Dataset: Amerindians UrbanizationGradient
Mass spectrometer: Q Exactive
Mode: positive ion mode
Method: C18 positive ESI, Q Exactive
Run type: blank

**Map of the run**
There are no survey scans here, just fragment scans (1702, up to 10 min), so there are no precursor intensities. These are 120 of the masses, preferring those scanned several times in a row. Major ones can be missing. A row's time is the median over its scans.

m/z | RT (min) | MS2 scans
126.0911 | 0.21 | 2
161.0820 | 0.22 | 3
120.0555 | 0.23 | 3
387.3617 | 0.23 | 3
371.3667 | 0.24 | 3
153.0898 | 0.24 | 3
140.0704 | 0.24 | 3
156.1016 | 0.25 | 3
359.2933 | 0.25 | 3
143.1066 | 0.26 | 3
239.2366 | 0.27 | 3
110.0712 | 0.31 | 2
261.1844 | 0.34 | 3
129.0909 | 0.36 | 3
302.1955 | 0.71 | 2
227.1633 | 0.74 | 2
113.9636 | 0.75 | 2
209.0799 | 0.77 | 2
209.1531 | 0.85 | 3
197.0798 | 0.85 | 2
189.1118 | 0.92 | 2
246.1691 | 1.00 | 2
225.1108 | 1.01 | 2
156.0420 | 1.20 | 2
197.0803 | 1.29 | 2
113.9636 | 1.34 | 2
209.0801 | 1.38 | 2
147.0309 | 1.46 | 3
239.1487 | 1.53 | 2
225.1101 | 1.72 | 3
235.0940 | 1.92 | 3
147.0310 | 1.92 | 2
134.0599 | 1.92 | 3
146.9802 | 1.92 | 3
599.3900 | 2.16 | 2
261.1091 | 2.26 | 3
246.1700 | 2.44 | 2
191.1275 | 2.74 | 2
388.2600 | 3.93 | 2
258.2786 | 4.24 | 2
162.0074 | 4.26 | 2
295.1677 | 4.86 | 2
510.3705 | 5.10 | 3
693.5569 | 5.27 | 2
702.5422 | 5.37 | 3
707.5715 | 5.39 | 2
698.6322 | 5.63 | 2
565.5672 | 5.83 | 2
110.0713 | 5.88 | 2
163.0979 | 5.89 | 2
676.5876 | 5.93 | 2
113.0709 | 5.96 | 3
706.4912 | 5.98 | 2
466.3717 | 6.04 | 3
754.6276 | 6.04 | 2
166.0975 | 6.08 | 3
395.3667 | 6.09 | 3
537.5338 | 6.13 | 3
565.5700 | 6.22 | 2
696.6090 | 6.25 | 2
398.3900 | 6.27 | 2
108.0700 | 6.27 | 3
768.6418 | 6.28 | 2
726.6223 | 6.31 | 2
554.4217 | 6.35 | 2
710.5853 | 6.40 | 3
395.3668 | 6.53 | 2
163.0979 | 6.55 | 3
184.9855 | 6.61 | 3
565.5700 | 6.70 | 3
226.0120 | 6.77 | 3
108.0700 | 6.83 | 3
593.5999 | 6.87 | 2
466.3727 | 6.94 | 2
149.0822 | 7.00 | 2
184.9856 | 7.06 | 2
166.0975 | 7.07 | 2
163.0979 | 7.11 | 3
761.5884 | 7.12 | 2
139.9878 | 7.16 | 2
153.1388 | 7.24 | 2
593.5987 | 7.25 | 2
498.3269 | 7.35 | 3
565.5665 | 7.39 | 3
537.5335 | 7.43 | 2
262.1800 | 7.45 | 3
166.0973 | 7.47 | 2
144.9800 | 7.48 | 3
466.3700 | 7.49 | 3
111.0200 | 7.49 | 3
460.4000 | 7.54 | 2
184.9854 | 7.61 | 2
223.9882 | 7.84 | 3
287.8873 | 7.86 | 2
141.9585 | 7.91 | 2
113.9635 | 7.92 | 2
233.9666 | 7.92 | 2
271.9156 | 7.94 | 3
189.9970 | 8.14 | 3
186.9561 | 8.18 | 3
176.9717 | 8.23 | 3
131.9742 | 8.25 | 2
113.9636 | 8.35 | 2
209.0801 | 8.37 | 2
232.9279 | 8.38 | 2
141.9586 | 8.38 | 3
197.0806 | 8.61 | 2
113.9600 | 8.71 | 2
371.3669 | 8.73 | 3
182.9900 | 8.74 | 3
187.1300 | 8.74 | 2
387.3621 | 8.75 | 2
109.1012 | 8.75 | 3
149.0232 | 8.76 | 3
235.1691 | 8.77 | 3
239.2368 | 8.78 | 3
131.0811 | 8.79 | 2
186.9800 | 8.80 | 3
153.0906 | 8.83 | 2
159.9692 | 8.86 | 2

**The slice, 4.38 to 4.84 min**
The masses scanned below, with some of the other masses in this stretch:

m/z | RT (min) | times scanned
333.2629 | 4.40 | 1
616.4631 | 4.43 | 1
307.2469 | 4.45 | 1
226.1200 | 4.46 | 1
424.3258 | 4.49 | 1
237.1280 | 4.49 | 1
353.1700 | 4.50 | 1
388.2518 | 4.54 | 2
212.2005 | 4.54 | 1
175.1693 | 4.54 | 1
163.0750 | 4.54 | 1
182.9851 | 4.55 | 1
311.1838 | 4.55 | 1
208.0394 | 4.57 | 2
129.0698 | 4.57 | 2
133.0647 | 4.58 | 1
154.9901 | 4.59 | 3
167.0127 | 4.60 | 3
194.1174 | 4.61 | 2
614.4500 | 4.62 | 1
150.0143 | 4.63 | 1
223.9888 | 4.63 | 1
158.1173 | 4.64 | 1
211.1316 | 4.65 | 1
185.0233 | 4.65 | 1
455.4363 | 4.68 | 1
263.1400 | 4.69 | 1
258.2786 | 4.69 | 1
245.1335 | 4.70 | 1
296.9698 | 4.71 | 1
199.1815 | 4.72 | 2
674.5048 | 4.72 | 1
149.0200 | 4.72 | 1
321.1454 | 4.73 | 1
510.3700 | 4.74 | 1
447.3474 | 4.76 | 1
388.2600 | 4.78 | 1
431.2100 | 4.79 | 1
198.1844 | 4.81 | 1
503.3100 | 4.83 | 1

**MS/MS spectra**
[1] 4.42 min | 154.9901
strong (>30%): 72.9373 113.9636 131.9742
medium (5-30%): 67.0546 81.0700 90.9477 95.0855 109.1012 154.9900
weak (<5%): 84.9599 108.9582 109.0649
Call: Reads as inorganic or metal-containing ion. (p = 0.80)

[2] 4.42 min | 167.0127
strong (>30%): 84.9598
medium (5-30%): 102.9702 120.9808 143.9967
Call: Likely calcium adduct ion: CaC5H7N2O2+. (p = 0.89)

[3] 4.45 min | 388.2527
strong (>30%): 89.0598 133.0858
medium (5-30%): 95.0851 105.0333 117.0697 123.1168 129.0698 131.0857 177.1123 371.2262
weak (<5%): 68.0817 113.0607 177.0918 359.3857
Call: Likely Octaethylene glycol, OCCOCCOCCOCCOCCOCCOCCOCCO or a close isomer (C16H34O9, [M+NH4]+). (p = 0.89). Class: Organooxygen compounds.
Peak formulas, by exact mass: 89.0598 = C4H9O2+; 95.0851 = C7H11+; 105.0333 = C7H5O+; 113.0607 = C6H9O2+; 117.0697 = C9H9+; 123.1168 = C9H15+; 129.0698 = C10H9+; 131.0857 = C10H11+; 133.0858 = C6H13O3+; 177.0918 = C11H13O2+; 177.1123 = C8H17O4+; 371.2262 = C16H35O9+ loss of NH3
Chance of each structure for C16H34O9 [M+NH4]+: Octaethylene glycol, OCCOCCOCCOCCOCCOCCOCCOCCO, p=0.44; not listed, p=0.56

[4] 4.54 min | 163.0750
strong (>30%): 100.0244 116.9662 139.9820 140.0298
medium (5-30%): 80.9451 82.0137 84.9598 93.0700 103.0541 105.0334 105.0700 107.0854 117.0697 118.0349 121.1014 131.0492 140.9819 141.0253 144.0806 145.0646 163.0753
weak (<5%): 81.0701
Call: Best ion formula, uncertain: C10H11O2+. Some main peaks are unassigned, so the spectrum may be mixed.

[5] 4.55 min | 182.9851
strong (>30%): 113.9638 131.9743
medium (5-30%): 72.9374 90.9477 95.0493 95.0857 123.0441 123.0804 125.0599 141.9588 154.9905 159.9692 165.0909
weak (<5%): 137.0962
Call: Likely iron adduct ion: FeC5H7N2O2+. A better scan would help confirm this. (p = 0.92)

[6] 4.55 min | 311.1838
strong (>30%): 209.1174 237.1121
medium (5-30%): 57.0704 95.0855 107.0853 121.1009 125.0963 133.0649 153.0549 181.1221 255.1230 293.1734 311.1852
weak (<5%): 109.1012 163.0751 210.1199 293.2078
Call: Ion C17H27O5+, likely [M+H]+ of C17H26O5; structure open. (p = 0.84).
Peak formulas, by exact mass: 57.0704 = C4H9+; 95.0855 = C7H11+; 107.0853 = C8H11+; 109.1012 = C8H13+; 121.1009 = C9H13+; 125.0963 = C8H13O+; 133.0649 = C9H9O+; 153.0549 = C8H9O3+; 163.0751 = C10H11O2+; 181.1221 = C11H17O2+; 209.1174 = C12H17O3+; 237.1121 = C13H17O4+ loss of C4H10O; 255.1230 = C13H19O5+ loss of C4H8; 293.1734 = C17H25O4+ loss of H2O; 311.1852 = C17H27O5+ precursor

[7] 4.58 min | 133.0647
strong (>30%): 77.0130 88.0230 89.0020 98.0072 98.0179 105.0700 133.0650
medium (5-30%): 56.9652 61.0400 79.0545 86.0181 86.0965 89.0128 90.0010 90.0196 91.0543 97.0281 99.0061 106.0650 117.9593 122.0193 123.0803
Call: Losses from the precursor: CO to 105.0700, C2H2O to 91.0543. By mass alone: 105.0700 C8H9+, 91.0543 C7H7+, 86.0965 C5H12N+, 79.0545 C6H7+. No formula scored well. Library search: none.

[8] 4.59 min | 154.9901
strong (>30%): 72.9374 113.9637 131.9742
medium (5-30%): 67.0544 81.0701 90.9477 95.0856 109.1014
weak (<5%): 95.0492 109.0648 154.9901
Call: Reads as inorganic or metal-containing ion. (p = 0.80)

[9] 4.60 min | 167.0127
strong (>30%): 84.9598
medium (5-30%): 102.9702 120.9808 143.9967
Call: Reads as inorganic or metal-containing ion. (p = 0.80)

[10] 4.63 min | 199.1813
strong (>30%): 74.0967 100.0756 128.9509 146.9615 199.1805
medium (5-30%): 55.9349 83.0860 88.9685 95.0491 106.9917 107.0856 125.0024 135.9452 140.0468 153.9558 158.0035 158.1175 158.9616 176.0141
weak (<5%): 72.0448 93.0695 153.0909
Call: Best ion formula, uncertain: C11H23N2O+. The call may need more than this one scan.

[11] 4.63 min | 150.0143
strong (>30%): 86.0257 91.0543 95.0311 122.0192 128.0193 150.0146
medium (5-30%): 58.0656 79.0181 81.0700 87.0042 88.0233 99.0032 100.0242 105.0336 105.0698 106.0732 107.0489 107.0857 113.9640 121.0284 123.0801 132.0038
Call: Losses from the precursor: CO to 122.0192. By mass alone: 79.0181 C5H3O+. No formula scored well. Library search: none.

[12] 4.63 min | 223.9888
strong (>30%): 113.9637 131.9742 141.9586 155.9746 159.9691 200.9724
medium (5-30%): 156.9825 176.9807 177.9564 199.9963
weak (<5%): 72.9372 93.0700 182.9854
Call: Reads as inorganic or metal-containing ion. (p = 0.80)

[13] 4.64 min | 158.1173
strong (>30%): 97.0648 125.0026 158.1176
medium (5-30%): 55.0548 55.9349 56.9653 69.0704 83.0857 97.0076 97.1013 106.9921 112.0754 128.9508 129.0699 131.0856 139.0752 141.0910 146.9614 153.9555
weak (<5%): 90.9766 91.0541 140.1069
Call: Composition C8H16NO2+; not identified further. A better scan would help confirm this.

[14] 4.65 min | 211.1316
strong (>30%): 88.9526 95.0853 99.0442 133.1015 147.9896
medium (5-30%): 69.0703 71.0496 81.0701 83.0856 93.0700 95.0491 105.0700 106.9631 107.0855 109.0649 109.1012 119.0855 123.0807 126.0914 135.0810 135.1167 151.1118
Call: By mass alone: 135.1167 C10H15+, 135.0810 C9H11O+, 133.1015 C10H13+, 119.0855 C9H11+, 109.1012 C8H13+, 107.0855 C8H11+, 105.0700 C8H9+, 95.0853 C7H11+, 93.0700 C7H9+, 83.0856 C6H11+, 81.0701 C6H9+, 71.0496 C4H7O+, 69.0703 C5H9+. No formula scored well. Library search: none.

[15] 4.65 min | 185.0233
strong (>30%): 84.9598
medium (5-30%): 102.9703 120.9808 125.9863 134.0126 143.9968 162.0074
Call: Likely calcium adduct ion: CaC5H9N2O3+. (p = 0.93)

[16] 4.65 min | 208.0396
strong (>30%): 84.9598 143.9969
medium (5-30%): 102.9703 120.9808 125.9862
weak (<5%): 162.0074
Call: Likely calcium adduct ion: CaC7H10N3O2+. (p = 0.80)

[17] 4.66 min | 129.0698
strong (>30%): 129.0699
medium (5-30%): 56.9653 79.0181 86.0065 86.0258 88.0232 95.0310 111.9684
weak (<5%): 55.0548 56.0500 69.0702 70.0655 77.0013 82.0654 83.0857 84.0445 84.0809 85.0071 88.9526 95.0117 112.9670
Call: Best ion formula, uncertain: C10H9+.

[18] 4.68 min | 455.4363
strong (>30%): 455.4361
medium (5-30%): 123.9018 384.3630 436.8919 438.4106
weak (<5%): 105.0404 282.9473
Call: Best ion formula, uncertain: C31H55N2+. (p = 0.74).
Peak formulas, by exact mass: 384.3630 = C27H46N+ loss of C4H9N; 438.4106 = C31H52N+ loss of NH3; 455.4361 = C31H55N2+ precursor

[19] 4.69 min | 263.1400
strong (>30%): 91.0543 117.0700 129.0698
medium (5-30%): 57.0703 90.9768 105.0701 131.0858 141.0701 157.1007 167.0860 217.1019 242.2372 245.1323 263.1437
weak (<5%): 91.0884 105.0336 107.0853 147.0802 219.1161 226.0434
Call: Best ion formula, uncertain: C19H19O+. (p = 0.80).
Peak formulas, by exact mass: 57.0703 = C4H9+; 91.0543 = C7H7+; 105.0336 = C7H5O+; 105.0701 = C8H9+; 107.0853 = C8H11+; 117.0700 = C9H9+; 129.0698 = C10H9+; 131.0858 = C10H11+; 141.0701 = C11H9+; 147.0802 = C10H11O+; 157.1007 = C12H13+; 167.0860 = C13H11+ loss of C6H8O; 217.1019 = C17H13+ loss of C2H6O; 219.1161 = C17H15+ loss of C2H4O; 245.1323 = C19H17+ loss of H2O; 263.1437 = C19H19O+ precursor

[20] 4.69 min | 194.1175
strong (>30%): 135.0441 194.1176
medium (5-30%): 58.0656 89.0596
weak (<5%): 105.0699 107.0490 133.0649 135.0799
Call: Tentatively (4-carboxyphenyl)methyl-trimethylazanium, C[N+](C)(C)Cc1ccc(C(=O)O)cc1 (C11H16NO2, [M]+). (p = 0.55).
Peak formulas, by exact mass: 58.0656 = C3H8N+; 105.0699 = C8H9+ loss of C3H7NO2; 107.0490 = C7H7O+ loss of C4H9NO; 133.0649 = C9H9O+ loss of C2H7NO; 135.0441 = C8H7O2+ loss of C3H9N; 135.0799 = C9H11O+ loss of C2H5NO; 194.1176 = C11H16NO2+ precursor
Chance of each structure for C11H16NO2 [M]+: (4-carboxyphenyl)methyl-trimethylazanium, C[N+](C)(C)Cc1ccc(C(=O)O)cc1, p=0.55; (3-carboxyphenyl)methyl-trimethylazanium, C[N+](C)(C)Cc1cccc(C(=O)O)c1, p=0.06; not listed, p=0.39

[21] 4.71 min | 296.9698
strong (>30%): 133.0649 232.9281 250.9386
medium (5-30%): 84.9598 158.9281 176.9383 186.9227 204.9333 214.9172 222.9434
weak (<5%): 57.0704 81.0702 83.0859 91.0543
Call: Reads as inorganic or metal-containing ion. (p = 0.80)

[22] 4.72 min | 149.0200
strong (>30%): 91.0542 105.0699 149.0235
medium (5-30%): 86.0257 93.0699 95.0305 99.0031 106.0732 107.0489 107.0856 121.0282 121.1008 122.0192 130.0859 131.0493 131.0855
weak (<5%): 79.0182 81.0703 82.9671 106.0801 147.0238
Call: No formula scored well. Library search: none.

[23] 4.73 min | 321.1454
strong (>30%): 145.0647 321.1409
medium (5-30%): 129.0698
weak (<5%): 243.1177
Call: By mass alone: 129.0698 C10H9+. Ranked ion formulas (unconfirmed): C16H21N2O5+, score 0.26. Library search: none.

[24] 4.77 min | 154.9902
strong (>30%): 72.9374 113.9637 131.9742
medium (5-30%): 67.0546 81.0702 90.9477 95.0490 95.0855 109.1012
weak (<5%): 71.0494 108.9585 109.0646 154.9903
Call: Reads as inorganic or metal-containing ion. (p = 0.80)

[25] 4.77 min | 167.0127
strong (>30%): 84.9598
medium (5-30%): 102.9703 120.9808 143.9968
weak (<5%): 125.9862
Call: Likely calcium adduct ion: CaC5H7N2O2+. (p = 0.89)

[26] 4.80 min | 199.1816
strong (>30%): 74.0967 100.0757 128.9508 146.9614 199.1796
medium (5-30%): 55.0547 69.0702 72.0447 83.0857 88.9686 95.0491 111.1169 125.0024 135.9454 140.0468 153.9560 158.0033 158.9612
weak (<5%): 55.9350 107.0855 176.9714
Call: Best ion formula, uncertain: C11H23N2O+. The call may need more than this one scan. (p = 0.76).
Peak formulas, by exact mass: 55.0547 = C4H7+; 69.0702 = C5H9+; 72.0447 = C3H6NO+; 74.0967 = C4H12N+; 83.0857 = C6H11+; 95.0491 = C6H7O+; 100.0757 = C5H10NO+ loss of C6H13N; 107.0855 = C8H11+; 111.1169 = C8H15+ loss of C3H8N2O; 199.1796 = C11H23N2O+ precursor
Chance of each structure for C11H22N2O [M+H]+: 3-cyclohexyl-1,1-diethylurea, CCN(CC)C(=O)NC1CCCCC1, p=0.22; not listed, p=0.78

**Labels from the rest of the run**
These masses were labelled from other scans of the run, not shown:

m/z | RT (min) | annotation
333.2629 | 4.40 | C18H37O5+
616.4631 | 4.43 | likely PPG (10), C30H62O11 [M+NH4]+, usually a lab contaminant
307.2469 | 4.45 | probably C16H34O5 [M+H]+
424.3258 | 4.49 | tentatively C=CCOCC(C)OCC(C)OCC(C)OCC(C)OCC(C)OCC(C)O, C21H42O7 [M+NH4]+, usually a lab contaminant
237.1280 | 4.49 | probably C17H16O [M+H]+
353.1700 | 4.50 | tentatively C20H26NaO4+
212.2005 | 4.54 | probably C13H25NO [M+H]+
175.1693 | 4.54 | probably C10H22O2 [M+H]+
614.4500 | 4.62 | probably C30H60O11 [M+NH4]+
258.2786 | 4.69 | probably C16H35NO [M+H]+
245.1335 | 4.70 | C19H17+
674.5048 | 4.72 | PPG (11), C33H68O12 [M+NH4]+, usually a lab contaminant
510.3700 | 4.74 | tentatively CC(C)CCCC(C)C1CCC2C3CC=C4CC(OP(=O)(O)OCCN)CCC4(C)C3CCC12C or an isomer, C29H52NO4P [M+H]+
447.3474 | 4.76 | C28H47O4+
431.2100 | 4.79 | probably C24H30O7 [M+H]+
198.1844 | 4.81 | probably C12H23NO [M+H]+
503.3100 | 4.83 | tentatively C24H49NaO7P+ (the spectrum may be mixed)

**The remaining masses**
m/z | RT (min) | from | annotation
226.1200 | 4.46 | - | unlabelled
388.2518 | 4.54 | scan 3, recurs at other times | likely Octaethylene glycol or an isomer, C16H34O9 [M+NH4]+, usually a lab contaminant (perhaps background, or a peak's tail)
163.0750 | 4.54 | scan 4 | tentatively C10H11O2+ (the spectrum may be mixed)
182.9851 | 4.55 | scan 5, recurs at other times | probably an iron adduct ion (perhaps background, or a peak's tail)
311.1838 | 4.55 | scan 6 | probably C17H26O5 [M+H]+
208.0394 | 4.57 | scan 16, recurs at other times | probably a calcium adduct ion (perhaps background, or a peak's tail)
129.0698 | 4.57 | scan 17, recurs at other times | tentatively C10H9+ (perhaps background, or a peak's tail)
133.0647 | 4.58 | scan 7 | unlabelled
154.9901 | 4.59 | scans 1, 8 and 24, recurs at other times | probably an inorganic or metal-containing ion (perhaps background, or a peak's tail)
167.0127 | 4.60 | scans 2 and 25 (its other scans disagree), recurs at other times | probably a calcium adduct ion (perhaps background, or a peak's tail)
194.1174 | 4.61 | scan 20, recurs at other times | tentatively (4-carboxyphenyl)methyl-trimethylazanium, C11H16NO2 [M]+, usually a lab contaminant (perhaps background, or a peak's tail)
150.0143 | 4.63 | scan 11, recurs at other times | unlabelled (perhaps background, or a peak's tail)
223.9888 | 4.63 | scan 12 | probably an inorganic or metal-containing ion
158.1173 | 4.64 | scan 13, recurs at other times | probably C8H16NO2+ (perhaps background, or a peak's tail)
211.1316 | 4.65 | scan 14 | unlabelled
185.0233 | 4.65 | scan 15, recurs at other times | probably a calcium adduct ion (perhaps background, or a peak's tail)
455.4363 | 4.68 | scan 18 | tentatively C31H55N2+
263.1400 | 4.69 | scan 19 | tentatively C19H19O+
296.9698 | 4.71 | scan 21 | probably an inorganic or metal-containing ion
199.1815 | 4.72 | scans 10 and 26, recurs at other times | tentatively C11H23N2O+ (perhaps background, or a peak's tail)
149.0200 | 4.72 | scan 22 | unlabelled
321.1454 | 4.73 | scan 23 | unlabelled
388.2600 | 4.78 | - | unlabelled